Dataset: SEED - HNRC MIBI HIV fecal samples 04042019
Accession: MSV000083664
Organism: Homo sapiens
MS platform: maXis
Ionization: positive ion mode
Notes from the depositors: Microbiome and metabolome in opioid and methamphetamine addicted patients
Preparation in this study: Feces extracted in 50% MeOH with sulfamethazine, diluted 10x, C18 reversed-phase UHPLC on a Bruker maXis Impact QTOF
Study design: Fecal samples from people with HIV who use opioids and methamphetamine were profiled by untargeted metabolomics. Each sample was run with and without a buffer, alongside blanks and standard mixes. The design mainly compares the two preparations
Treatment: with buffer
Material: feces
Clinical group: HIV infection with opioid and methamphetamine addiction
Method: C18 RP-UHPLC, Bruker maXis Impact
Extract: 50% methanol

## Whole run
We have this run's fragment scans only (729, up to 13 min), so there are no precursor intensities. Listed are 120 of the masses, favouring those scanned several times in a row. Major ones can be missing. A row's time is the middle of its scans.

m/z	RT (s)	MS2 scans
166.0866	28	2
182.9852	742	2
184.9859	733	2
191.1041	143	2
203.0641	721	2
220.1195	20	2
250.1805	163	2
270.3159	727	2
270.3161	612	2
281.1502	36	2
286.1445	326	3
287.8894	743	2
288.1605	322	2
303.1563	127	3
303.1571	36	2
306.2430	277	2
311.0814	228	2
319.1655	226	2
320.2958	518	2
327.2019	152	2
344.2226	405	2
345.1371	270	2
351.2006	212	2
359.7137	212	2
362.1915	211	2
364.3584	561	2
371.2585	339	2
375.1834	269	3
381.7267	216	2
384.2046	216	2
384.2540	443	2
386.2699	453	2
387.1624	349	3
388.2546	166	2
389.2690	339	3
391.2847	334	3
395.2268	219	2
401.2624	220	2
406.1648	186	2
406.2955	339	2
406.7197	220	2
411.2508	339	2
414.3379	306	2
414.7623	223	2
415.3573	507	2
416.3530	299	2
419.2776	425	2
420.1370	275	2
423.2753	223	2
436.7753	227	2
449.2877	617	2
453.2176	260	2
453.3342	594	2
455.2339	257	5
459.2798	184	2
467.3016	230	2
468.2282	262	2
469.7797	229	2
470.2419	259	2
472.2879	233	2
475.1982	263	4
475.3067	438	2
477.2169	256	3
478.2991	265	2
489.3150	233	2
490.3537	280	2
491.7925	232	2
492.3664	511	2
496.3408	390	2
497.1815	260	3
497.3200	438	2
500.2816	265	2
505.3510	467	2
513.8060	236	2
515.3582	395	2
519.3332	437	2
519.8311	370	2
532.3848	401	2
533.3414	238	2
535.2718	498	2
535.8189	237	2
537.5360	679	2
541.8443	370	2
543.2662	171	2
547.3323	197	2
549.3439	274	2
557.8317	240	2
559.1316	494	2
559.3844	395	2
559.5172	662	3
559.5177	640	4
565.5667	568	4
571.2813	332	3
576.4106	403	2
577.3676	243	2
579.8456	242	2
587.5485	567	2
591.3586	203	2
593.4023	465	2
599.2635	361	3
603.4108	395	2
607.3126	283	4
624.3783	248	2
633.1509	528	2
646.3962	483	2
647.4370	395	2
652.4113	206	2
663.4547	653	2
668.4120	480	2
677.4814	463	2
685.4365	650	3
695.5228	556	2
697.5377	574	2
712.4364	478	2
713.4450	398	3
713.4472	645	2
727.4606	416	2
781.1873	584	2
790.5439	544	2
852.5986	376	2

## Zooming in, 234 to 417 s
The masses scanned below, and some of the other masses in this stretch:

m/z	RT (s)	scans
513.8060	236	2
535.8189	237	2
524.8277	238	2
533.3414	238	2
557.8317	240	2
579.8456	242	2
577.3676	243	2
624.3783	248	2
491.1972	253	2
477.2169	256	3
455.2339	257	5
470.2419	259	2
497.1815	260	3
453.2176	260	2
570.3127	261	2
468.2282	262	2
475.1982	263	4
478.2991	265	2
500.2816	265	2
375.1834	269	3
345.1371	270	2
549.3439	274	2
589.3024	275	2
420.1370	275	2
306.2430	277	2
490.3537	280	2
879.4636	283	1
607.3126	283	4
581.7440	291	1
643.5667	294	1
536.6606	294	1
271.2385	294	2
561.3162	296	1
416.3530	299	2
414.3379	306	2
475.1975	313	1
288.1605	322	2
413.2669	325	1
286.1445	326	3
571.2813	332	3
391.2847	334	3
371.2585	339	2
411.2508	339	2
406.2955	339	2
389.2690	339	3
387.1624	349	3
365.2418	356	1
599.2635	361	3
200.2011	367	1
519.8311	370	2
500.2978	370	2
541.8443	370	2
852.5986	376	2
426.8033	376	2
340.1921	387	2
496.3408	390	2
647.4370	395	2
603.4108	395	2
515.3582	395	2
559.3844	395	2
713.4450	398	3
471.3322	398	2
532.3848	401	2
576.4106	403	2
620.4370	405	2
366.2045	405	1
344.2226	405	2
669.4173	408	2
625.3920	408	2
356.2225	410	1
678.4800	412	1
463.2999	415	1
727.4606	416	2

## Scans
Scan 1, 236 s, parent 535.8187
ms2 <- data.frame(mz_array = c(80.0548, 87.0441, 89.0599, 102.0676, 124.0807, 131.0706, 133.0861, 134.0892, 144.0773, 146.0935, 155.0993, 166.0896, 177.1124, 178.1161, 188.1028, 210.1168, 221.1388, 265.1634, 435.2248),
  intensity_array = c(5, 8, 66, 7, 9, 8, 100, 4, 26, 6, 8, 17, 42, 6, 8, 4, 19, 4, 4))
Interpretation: Low-mass fragments fit 144.0773 C5H10N3O2+, 133.0861 C6H13O3+, 131.0706 C6H11O3+, 89.0599 C4H9O2+, 87.0441 C4H7O2+.

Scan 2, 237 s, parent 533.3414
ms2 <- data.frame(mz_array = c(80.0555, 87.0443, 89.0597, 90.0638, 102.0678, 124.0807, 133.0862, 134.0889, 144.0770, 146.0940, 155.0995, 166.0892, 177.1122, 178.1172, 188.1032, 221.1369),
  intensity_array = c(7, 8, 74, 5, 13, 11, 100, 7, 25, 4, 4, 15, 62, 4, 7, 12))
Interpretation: Low-mass fragments fit 144.0770 C5H10N3O2+, 133.0862 C6H13O3+, 89.0597 C4H9O2+, 87.0443 C4H7O2+.

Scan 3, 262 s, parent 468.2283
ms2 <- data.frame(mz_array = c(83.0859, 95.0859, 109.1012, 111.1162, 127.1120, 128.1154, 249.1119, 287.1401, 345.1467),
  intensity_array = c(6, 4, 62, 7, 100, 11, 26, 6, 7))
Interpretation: Best ion formula, uncertain: C20H38NO9S+. Another ion of the same compound would help confirm this. Estimated probability 0.75.
Peak assignments:
  m/z 83.0859 C6H11+
  m/z 95.0859 C7H11+
  m/z 109.1012 C8H13+
  m/z 111.1162 C8H15+
  m/z 127.1120 C8H15O+
  m/z 249.1119 C14H17O4+

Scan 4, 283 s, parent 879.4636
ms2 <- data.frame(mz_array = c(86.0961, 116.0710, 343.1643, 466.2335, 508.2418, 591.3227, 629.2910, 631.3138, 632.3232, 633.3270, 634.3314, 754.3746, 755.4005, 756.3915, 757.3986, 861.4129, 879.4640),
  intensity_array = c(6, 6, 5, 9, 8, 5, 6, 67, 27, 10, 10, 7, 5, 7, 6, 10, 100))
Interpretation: Low-mass fragments fit 116.0710 C5H10NO2+, 86.0961 C5H12N+.

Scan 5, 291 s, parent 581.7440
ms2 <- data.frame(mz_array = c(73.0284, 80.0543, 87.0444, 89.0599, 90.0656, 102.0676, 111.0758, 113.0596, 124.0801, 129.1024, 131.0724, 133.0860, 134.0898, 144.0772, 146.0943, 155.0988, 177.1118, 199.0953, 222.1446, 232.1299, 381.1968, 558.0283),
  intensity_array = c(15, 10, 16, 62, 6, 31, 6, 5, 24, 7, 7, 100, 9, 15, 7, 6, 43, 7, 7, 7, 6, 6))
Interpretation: Low-mass fragments fit 144.0772 C5H10N3O2+, 133.0860 C6H13O3+, 129.1024 C6H13N2O+, 113.0596 C6H9O2+, 89.0599 C4H9O2+, 87.0444 C4H7O2+, 73.0284 C3H5O2+.

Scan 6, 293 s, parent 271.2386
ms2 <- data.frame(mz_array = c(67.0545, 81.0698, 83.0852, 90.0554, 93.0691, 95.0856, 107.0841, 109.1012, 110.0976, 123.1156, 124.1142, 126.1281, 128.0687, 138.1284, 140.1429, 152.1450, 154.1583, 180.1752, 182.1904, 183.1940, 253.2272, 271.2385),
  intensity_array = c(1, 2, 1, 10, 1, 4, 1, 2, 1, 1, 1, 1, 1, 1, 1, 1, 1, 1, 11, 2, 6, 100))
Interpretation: Best ion formula, uncertain: C15H31N2O2+. Estimated probability 0.69.
Peak assignments:
  m/z 67.0545 C5H7+
  m/z 81.0698 C6H9+
  m/z 83.0852 C6H11+
  m/z 90.0554 C3H8NO2+
  m/z 93.0691 C7H9+
  m/z 95.0856 C7H11+
  m/z 109.1012 C8H13+
  m/z 126.1281 C8H16N+
  m/z 138.1284 C9H16N+
  m/z 140.1429 C9H18N+
  m/z 154.1583 C10H20N+
  m/z 180.1752 C12H22N+
  m/z 182.1904 C12H24N+
  m/z 253.2272 C15H29N2O+
  m/z 271.2385 C15H31N2O2+ precursor

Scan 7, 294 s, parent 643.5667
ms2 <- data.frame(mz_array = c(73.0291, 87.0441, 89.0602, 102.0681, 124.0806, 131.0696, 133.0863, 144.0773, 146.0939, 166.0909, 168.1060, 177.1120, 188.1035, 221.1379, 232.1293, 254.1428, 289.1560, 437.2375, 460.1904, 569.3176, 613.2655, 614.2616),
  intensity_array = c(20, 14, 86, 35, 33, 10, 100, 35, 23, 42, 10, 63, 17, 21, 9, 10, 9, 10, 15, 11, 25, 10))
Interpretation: Low-mass fragments fit 144.0773 C5H10N3O2+, 133.0863 C6H13O3+, 89.0602 C4H9O2+, 87.0441 C4H7O2+.

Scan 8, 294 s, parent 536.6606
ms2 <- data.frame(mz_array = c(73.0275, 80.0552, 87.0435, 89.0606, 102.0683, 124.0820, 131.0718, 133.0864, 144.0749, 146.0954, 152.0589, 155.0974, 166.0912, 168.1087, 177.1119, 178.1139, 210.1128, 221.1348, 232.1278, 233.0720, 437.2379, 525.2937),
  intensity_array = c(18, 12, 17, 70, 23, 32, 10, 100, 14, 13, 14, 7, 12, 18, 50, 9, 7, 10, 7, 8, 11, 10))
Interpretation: Low-mass fragments fit 133.0864 C6H13O3+.

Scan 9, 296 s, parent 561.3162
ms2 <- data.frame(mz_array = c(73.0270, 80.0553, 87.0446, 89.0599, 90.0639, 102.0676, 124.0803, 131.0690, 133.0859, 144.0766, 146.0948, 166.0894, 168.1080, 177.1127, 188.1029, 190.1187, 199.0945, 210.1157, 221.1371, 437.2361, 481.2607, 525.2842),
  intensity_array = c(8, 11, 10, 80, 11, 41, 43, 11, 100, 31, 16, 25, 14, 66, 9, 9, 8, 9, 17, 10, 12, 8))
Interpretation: Low-mass fragments fit 144.0766 C5H10N3O2+, 133.0859 C6H13O3+, 89.0599 C4H9O2+, 87.0446 C4H7O2+.

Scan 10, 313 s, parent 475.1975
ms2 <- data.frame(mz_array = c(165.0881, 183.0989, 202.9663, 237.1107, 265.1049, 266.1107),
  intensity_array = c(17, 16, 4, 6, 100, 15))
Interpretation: C20H36NaO9S+; most likely C20H36O9S as [M+Na]+. No structure assigned. Estimated probability 0.85. Likely class: Fatty Acyls.
Peak assignments:
  m/z 165.0881 C8H14NaO2+
  m/z 183.0989 C8H16NaO3+
  m/z 237.1107 C11H18NaO4+
  m/z 265.1049 C12H18NaO5+

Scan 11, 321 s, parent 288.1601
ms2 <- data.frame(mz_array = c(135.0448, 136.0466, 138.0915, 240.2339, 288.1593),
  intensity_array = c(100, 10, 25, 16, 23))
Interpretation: [M+H]+, C17H21NO3, O=C(C=CCCc1ccc2c(c1)OCO2)N1CCCCC1, Piperanine [level 2]. (Organoheterocyclic compounds / Benzodioxoles).
Peak assignments:
  m/z 135.0448 C8H7O2+ methylenedioxybenzyl or methoxybenzoyl
  m/z 138.0915 C8H12NO+ (piece *C=CC(=O)N1CCCCC1)
  m/z 288.1593 C17H22NO3+ precursor

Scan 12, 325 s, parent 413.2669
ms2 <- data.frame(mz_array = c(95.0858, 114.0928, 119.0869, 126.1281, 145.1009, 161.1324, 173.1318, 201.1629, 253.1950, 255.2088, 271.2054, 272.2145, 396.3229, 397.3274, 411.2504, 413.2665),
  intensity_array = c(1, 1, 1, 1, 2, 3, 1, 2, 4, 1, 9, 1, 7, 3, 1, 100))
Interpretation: Composition C24H38NaO4+; not identified further. Estimated probability 0.92.
Peak assignments:
  m/z 95.0858 C7H11+
  m/z 145.1009 C11H13+
  m/z 161.1324 C12H17+
  m/z 173.1318 C13H17+
  m/z 253.1950 C19H25+
  m/z 271.2054 C19H27O+
  m/z 272.2145 C19H28O+•
  m/z 413.2665 C24H38NaO4+ precursor

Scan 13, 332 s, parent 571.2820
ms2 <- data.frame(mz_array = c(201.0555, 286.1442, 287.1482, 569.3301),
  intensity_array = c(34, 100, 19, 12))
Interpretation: Composition C34H39N2O6+; not identified further. Estimated probability 1.00.
Peak assignments:
  m/z 201.0555 C12H9O3+
  m/z 286.1442 C17H20NO3+

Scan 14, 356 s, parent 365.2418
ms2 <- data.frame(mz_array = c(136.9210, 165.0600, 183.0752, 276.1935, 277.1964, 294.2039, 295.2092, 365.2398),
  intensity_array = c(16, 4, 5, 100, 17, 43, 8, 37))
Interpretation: C18H34N2NaO4+; most likely C18H34N2O4 as [M+Na]+. No structure assigned. Estimated probability 0.94. Likely class: Carboxylic acids and derivatives.
Peak assignments:
  m/z 183.0752 C6H12N2NaO3+
  m/z 276.1935 C15H27NNaO2+
  m/z 294.2039 C15H29NNaO3+
  m/z 365.2398 C18H34N2NaO4+ precursor
Chance of each structure for C18H34N2O4 [M+Na]+:
  CCCCCCCCCCCC(=O)N(C)CC(=O)NC(C)C(=O)O (in silico): 0.16
  something else: 0.84

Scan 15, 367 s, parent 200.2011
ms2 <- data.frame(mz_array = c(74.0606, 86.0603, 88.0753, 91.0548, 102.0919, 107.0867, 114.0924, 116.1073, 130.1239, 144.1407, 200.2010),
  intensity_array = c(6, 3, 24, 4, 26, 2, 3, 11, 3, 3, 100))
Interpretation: [M+H]+ of C12H25NO; probably Dodecanamide, CCCCCCCCCCCC(N)=O or a near isomer. Estimated probability 0.81. Likely class: Fatty Acyls.
Peak assignments:
  m/z 74.0606 C3H8NO+
  m/z 86.0603 C4H8NO+
  m/z 88.0753 C4H10NO+
  m/z 102.0919 C5H12NO+
  m/z 114.0924 C6H12NO+
  m/z 116.1073 C6H14NO+
  m/z 200.2010 C12H26NO+ precursor

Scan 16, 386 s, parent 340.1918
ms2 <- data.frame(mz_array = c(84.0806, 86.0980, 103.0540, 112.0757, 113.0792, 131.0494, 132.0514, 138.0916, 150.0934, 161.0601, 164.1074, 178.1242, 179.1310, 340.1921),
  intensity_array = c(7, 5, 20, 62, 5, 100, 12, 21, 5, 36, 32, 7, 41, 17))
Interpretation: Composition C21H26NO3+; not identified further. Estimated probability 0.99. Likely class: Benzodioxoles.
Peak assignments:
  m/z 84.0806 C5H10N+
  m/z 103.0540 C8H7+
  m/z 112.0757 C6H10NO+
  m/z 131.0494 C9H7O+
  m/z 138.0916 C8H12NO+
  m/z 161.0601 C10H9O2+
  m/z 164.1074 C10H14NO+
  m/z 179.1310 C11H17NO+•
  m/z 340.1921 C21H26NO3+ precursor

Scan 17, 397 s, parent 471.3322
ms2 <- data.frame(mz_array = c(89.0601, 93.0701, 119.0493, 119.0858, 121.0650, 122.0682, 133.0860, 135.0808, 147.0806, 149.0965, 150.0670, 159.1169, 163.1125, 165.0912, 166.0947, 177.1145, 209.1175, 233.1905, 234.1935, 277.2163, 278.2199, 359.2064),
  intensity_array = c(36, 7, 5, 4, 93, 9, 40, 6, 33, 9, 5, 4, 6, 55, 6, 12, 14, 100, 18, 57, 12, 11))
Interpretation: [M+H]+ of C26H46O7; best candidate, uncertain: CC(C)(C)CC(C)(C)c1ccc(OCCOCCOCCOCCOCCOCCO)cc1. Estimated probability 0.64. Likely class: Benzene and substituted derivatives.
Peak assignments:
  m/z 93.0701 C7H9+
  m/z 119.0493 C8H7O+
  m/z 119.0858 C9H11+
  m/z 121.0650 C8H9O+
  m/z 135.0808 C9H11O+
  m/z 147.0806 C10H11O+
  m/z 149.0965 C10H13O+
  m/z 159.1169 C12H15+
  m/z 163.1125 C11H15O+
  m/z 165.0912 C10H13O2+
  m/z 209.1175 C12H17O3+
  m/z 233.1905 C16H25O+
  m/z 277.2163 C18H29O2+
  m/z 359.2064 C18H31O7+
Chance of each structure for C26H46O7 [M+H]+:
  CC(C)(C)CC(C)(C)c1ccc(OCCOCCOCCOCCOCCOCCO)cc1: 0.64
  something else: 0.36

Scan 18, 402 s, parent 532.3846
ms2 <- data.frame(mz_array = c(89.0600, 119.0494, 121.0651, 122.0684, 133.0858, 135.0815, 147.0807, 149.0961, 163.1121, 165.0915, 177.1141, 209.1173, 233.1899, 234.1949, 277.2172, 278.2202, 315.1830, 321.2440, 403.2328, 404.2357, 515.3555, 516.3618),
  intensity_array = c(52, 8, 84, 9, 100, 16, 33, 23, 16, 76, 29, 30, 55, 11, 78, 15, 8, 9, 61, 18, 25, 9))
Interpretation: Composition C28H54NO8+; not identified further. Estimated probability 1.00. Likely class: Benzene and substituted derivatives.
Peak assignments:
  m/z 119.0494 C8H7O+
  m/z 121.0651 C8H9O+
  m/z 135.0815 C9H11O+
  m/z 147.0807 C10H11O+
  m/z 149.0961 C10H13O+
  m/z 163.1121 C11H15O+
  m/z 165.0915 C10H13O2+
  m/z 209.1173 C12H17O3+
  m/z 233.1899 C16H25O+
  m/z 277.2172 C18H29O2+
  m/z 403.2328 C20H35O8+

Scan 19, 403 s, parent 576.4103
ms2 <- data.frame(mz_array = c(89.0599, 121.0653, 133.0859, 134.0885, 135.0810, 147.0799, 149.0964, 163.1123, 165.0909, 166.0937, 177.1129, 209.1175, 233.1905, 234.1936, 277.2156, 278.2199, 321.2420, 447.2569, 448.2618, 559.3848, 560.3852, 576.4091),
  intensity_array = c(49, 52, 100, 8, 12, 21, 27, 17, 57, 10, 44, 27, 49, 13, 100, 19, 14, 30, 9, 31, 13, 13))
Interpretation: [M+NH4]+ of C30H54O9; best candidate, uncertain: Anapoe-X-114, CC(C)(C)CC(C)(C)c1ccc(OCCOCCOCCOCCOCCOCCOCCOCCO)cc1. Estimated probability 0.58.
Peak assignments:
  m/z 89.0599 C4H9O2+
  m/z 121.0653 C8H9O+
  m/z 133.0859 C6H13O3+
  m/z 135.0810 C9H11O+
  m/z 147.0799 C10H11O+
  m/z 149.0964 C10H13O+
  m/z 163.1123 C11H15O+
  m/z 165.0909 C10H13O2+
  m/z 177.1129 C8H17O4+
  m/z 209.1175 C12H17O3+
  m/z 233.1905 C16H25O+
  m/z 277.2156 C18H29O2+
  m/z 559.3848 C30H55O9+
  m/z 576.4091 C30H58NO9+ precursor
Chance of each structure for C30H54O9 [M+NH4]+:
  Anapoe-X-114, CC(C)(C)CC(C)(C)c1ccc(OCCOCCOCCOCCOCCOCCOCCOCCO)cc1: 0.58
  something else: 0.42

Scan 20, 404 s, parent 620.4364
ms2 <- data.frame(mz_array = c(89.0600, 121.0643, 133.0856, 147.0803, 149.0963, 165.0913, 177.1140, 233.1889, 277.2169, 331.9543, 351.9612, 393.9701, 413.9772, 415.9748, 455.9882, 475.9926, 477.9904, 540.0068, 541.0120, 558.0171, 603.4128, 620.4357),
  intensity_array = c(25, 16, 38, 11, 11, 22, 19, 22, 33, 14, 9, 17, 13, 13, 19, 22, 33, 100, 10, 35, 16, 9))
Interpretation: Composition C32H62NO10+; not identified further. A better scan would help confirm this. Some main peaks are unassigned, so the spectrum may be mixed.

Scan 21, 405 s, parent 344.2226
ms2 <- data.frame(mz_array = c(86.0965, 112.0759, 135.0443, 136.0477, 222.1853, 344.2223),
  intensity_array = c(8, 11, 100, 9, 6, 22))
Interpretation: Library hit: Piperolein B; C21H29NO3; [M+H]+; O=C(CCCCCCC=Cc1ccc2c(c1)OCO2)N1CCCCC1. Stereochemistry is not determined.
Peak assignments:
  m/z 86.0965 C5H12N+ (piece *N1CCCCC1)
  m/z 112.0759 C6H10NO+ (piece *C(=O)N1CCCCC1)
  m/z 135.0443 C8H7O2+
  m/z 222.1853 C14H24NO+ (piece *C=CCCCCCCC(=O)N1CCCCC1)
  m/z 344.2223 C21H30NO3+ precursor

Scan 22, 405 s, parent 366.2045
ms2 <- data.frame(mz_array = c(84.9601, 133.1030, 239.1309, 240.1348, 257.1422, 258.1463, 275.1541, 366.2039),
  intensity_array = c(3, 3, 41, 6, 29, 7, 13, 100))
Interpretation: Appears at about the same time as scan 21, and together they fit one molecule, C21H29NO3, as [M+H]+ there and [M+Na]+ here. [M+Na]+ of C21H29NO3, probably Piperolein B, O=C(CCCCCCC=Cc1ccc2c(c1)OCO2)N1CCCCC1. Estimated probability 0.76. Likely class: Benzodioxoles. Another ion of the same compound would help confirm this.
Peak assignments:
  m/z 239.1309 C16H17NO+•
  m/z 257.1422 C16H19NO2+•
  m/z 366.2039 C21H29NNaO3+ precursor

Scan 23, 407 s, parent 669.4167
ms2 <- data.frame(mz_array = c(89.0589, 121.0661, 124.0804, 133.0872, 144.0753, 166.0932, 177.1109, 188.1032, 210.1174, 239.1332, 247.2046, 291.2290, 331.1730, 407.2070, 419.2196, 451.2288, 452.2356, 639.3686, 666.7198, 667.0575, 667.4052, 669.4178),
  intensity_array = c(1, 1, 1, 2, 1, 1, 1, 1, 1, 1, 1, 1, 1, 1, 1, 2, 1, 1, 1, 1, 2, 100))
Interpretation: Best ion formula, uncertain: C34H62NaO11+. Another ion of the same compound would help confirm this.

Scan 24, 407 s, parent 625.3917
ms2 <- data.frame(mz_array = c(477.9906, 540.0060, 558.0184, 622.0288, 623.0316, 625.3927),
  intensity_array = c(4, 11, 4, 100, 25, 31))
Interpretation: Best ion formula, uncertain: C32H58NaO10+. Another ion of the same compound would help confirm this. Some main peaks are unassigned, so the spectrum may be mixed.

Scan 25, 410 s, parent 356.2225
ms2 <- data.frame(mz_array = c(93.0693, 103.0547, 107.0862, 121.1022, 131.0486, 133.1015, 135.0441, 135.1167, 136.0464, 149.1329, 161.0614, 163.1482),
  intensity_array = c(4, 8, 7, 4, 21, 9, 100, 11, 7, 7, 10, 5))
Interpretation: Composition C22H30NO3+; not identified further. Estimated probability 1.00. Likely class: Benzodioxoles.
Peak assignments:
  m/z 93.0693 C7H9+
  m/z 103.0547 C8H7+
  m/z 107.0862 C8H11+
  m/z 121.1022 C9H13+
  m/z 131.0486 C9H7O+
  m/z 133.1015 C10H13+
  m/z 135.0441 C8H7O2+
  m/z 135.1167 C10H15+
  m/z 149.1329 C11H17+
  m/z 163.1482 C12H19+

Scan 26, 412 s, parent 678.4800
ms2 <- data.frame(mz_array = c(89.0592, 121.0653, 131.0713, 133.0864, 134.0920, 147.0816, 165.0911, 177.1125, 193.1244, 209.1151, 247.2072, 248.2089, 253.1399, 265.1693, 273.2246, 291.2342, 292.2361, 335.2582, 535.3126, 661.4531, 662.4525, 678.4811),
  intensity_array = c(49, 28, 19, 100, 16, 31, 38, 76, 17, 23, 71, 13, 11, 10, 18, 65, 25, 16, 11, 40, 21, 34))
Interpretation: [M+NH4]+ of C35H64O11; a weak lead is CCCCCCCCCc1ccc(OCCOCCOCCOCCOCCOCCOCCOCCOCCOCCO)cc1 or something close to it. Estimated probability 0.52. Likely class: Phenol ethers. A better scan would help confirm this.
Peak assignments:
  m/z 89.0592 C4H9O2+
  m/z 121.0653 C8H9O+
  m/z 131.0713 C6H11O3+
  m/z 133.0864 C6H13O3+
  m/z 147.0816 C10H11O+
  m/z 165.0911 C10H13O2+
  m/z 177.1125 C8H17O4+
  m/z 335.2582 C21H35O3+
  m/z 535.3126 C26H47O11+
  m/z 661.4531 C35H65O11+
  m/z 678.4811 C35H68NO11+ precursor
Chance of each structure for C35H64O11 [M+NH4]+:
  CCCCCCCCCc1ccc(OCCOCCOCCOCCOCCOCCOCCOCCOCCOCCO)cc1: 0.30
  CC(C)CC(C)CC(C)c1ccc(OCCOCCOCCOCCOCCOCCOCCOCCOCCOCCO)cc1: 0.05
  CCC(C)CCC(CC)c1ccc(OCCOCCOCCOCCOCCOCCOCCOCCOCCOCCO)cc1: 0.05
  CCCCCCC(C)(C)c1ccc(OCCOCCOCCOCCOCCOCCOCCOCCOCCOCCO)cc1: 0.03
  CC(C)CCCCCCc1ccc(OCCOCCOCCOCCOCCOCCOCCOCCOCCOCCO)cc1: 0.03
  something else: 0.54

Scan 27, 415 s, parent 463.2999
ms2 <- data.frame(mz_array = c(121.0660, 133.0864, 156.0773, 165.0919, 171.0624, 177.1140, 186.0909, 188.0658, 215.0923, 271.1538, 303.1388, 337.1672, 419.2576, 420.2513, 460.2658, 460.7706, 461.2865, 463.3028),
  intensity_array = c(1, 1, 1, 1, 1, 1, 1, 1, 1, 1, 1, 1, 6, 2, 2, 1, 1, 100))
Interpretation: Low-mass fragments fit 156.0773 C6H10N3O2+, 133.0864 C6H13O3+.

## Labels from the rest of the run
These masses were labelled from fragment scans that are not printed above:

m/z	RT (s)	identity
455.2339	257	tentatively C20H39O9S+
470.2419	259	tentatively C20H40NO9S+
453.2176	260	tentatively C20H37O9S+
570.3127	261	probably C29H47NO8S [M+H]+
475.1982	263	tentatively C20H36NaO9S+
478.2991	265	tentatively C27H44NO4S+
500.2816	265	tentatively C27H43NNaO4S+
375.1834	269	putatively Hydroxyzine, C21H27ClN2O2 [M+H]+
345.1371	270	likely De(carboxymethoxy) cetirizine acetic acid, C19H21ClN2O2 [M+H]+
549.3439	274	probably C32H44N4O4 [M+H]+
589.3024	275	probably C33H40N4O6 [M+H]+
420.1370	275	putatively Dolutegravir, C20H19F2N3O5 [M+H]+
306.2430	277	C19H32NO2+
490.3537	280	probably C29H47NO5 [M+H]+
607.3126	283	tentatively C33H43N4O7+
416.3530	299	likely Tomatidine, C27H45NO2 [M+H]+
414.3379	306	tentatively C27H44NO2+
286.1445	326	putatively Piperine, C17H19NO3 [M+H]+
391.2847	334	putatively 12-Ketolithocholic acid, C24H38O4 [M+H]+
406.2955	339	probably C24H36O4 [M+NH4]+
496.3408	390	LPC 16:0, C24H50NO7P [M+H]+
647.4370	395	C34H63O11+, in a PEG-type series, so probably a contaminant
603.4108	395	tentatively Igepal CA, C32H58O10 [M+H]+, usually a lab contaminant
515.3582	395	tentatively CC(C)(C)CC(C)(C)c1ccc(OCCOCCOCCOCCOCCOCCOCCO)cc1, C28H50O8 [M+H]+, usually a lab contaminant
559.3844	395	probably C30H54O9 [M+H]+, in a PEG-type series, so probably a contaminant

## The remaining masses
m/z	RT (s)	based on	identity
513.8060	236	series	likely a PEG-type polymer or detergent, in a series with steps of C2H4O
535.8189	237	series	likely a PEG-type polymer or detergent, in a series with steps of C2H4O
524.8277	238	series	likely a PEG-type polymer or detergent, in a series with steps of C2H4O
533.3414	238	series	likely a PEG-type polymer or detergent, in a series with steps of C2H4O
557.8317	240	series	likely a PEG-type polymer or detergent, in a series with steps of C2H4O
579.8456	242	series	likely a PEG-type polymer or detergent, in a series with steps of C2H4O
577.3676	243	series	likely a PEG-type polymer or detergent, in a series with steps of C2H4O
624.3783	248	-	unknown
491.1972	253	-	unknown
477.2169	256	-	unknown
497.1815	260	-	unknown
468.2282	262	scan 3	tentatively C20H38NO9S+
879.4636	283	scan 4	unknown
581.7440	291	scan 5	unknown
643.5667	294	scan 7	unknown
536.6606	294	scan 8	unknown
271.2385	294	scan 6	tentatively C15H31N2O2+
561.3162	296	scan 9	unknown
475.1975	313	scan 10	probably C20H36O9S [M+Na]+
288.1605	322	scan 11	putatively Piperanine, C17H21NO3 [M+H]+
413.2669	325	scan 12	C24H38NaO4+
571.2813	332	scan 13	C34H39N2O6+
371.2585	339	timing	probably [M+H-H2O]+ of the molecule that gives 406.2955 (C24H36O4)
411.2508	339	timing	probably [M+Na]+ of the molecule that gives 406.2955 (C24H36O4)
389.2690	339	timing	probably [M+H]+ of the molecule that gives 406.2955 (C24H36O4)
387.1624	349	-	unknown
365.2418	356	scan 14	probably C18H34N2O4 [M+Na]+
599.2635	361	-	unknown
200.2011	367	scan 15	likely Dodecanamide or an isomer, C12H25NO [M+H]+, usually a lab contaminant
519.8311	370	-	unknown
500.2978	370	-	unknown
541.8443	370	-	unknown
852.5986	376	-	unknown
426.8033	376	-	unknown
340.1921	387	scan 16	C21H26NO3+
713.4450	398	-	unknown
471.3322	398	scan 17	tentatively CC(C)(C)CC(C)(C)c1ccc(OCCOCCOCCOCCOCCOCCO)cc1, C26H46O7 [M+H]+, usually a lab contaminant
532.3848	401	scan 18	C28H54NO8+
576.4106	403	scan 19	tentatively Anapoe-X-114, C30H54O9 [M+NH4]+, usually a lab contaminant
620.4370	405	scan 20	probably C32H62NO10+ (the spectrum may be mixed)
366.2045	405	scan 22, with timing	probably [M+Na]+ of the molecule that gives 344.2226 (putatively Piperolein B)
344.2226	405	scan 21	putatively Piperolein B, C21H29NO3 [M+H]+
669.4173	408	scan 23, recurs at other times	tentatively C34H62NaO11+ (perhaps background, or a peak's tail)
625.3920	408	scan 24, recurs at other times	tentatively C32H58NaO10+ (the spectrum may be mixed) (perhaps background, or a peak's tail)
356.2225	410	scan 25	C22H30NO3+
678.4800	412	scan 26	tentatively CCCCCCCCCc1ccc(OCCOCCOCCOCCOCCOCCOCCOCCOCCOCCO)cc1 or an isomer, C35H64O11 [M+NH4]+, usually a lab contaminant
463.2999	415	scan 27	unknown
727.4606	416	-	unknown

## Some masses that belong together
- At 339 s, 4 masses probably come from one molecule, C24H36O4: 406.2955 [M+NH4]+, 389.2690 [M+H]+, 411.2508 [M+Na]+ and 371.2585 [M+H-H2O]+.
- At 405 s, 2 masses probably come from one molecule, putatively Piperolein B (C21H29NO3): 344.2226 [M+H]+ and 366.2045 [M+Na]+.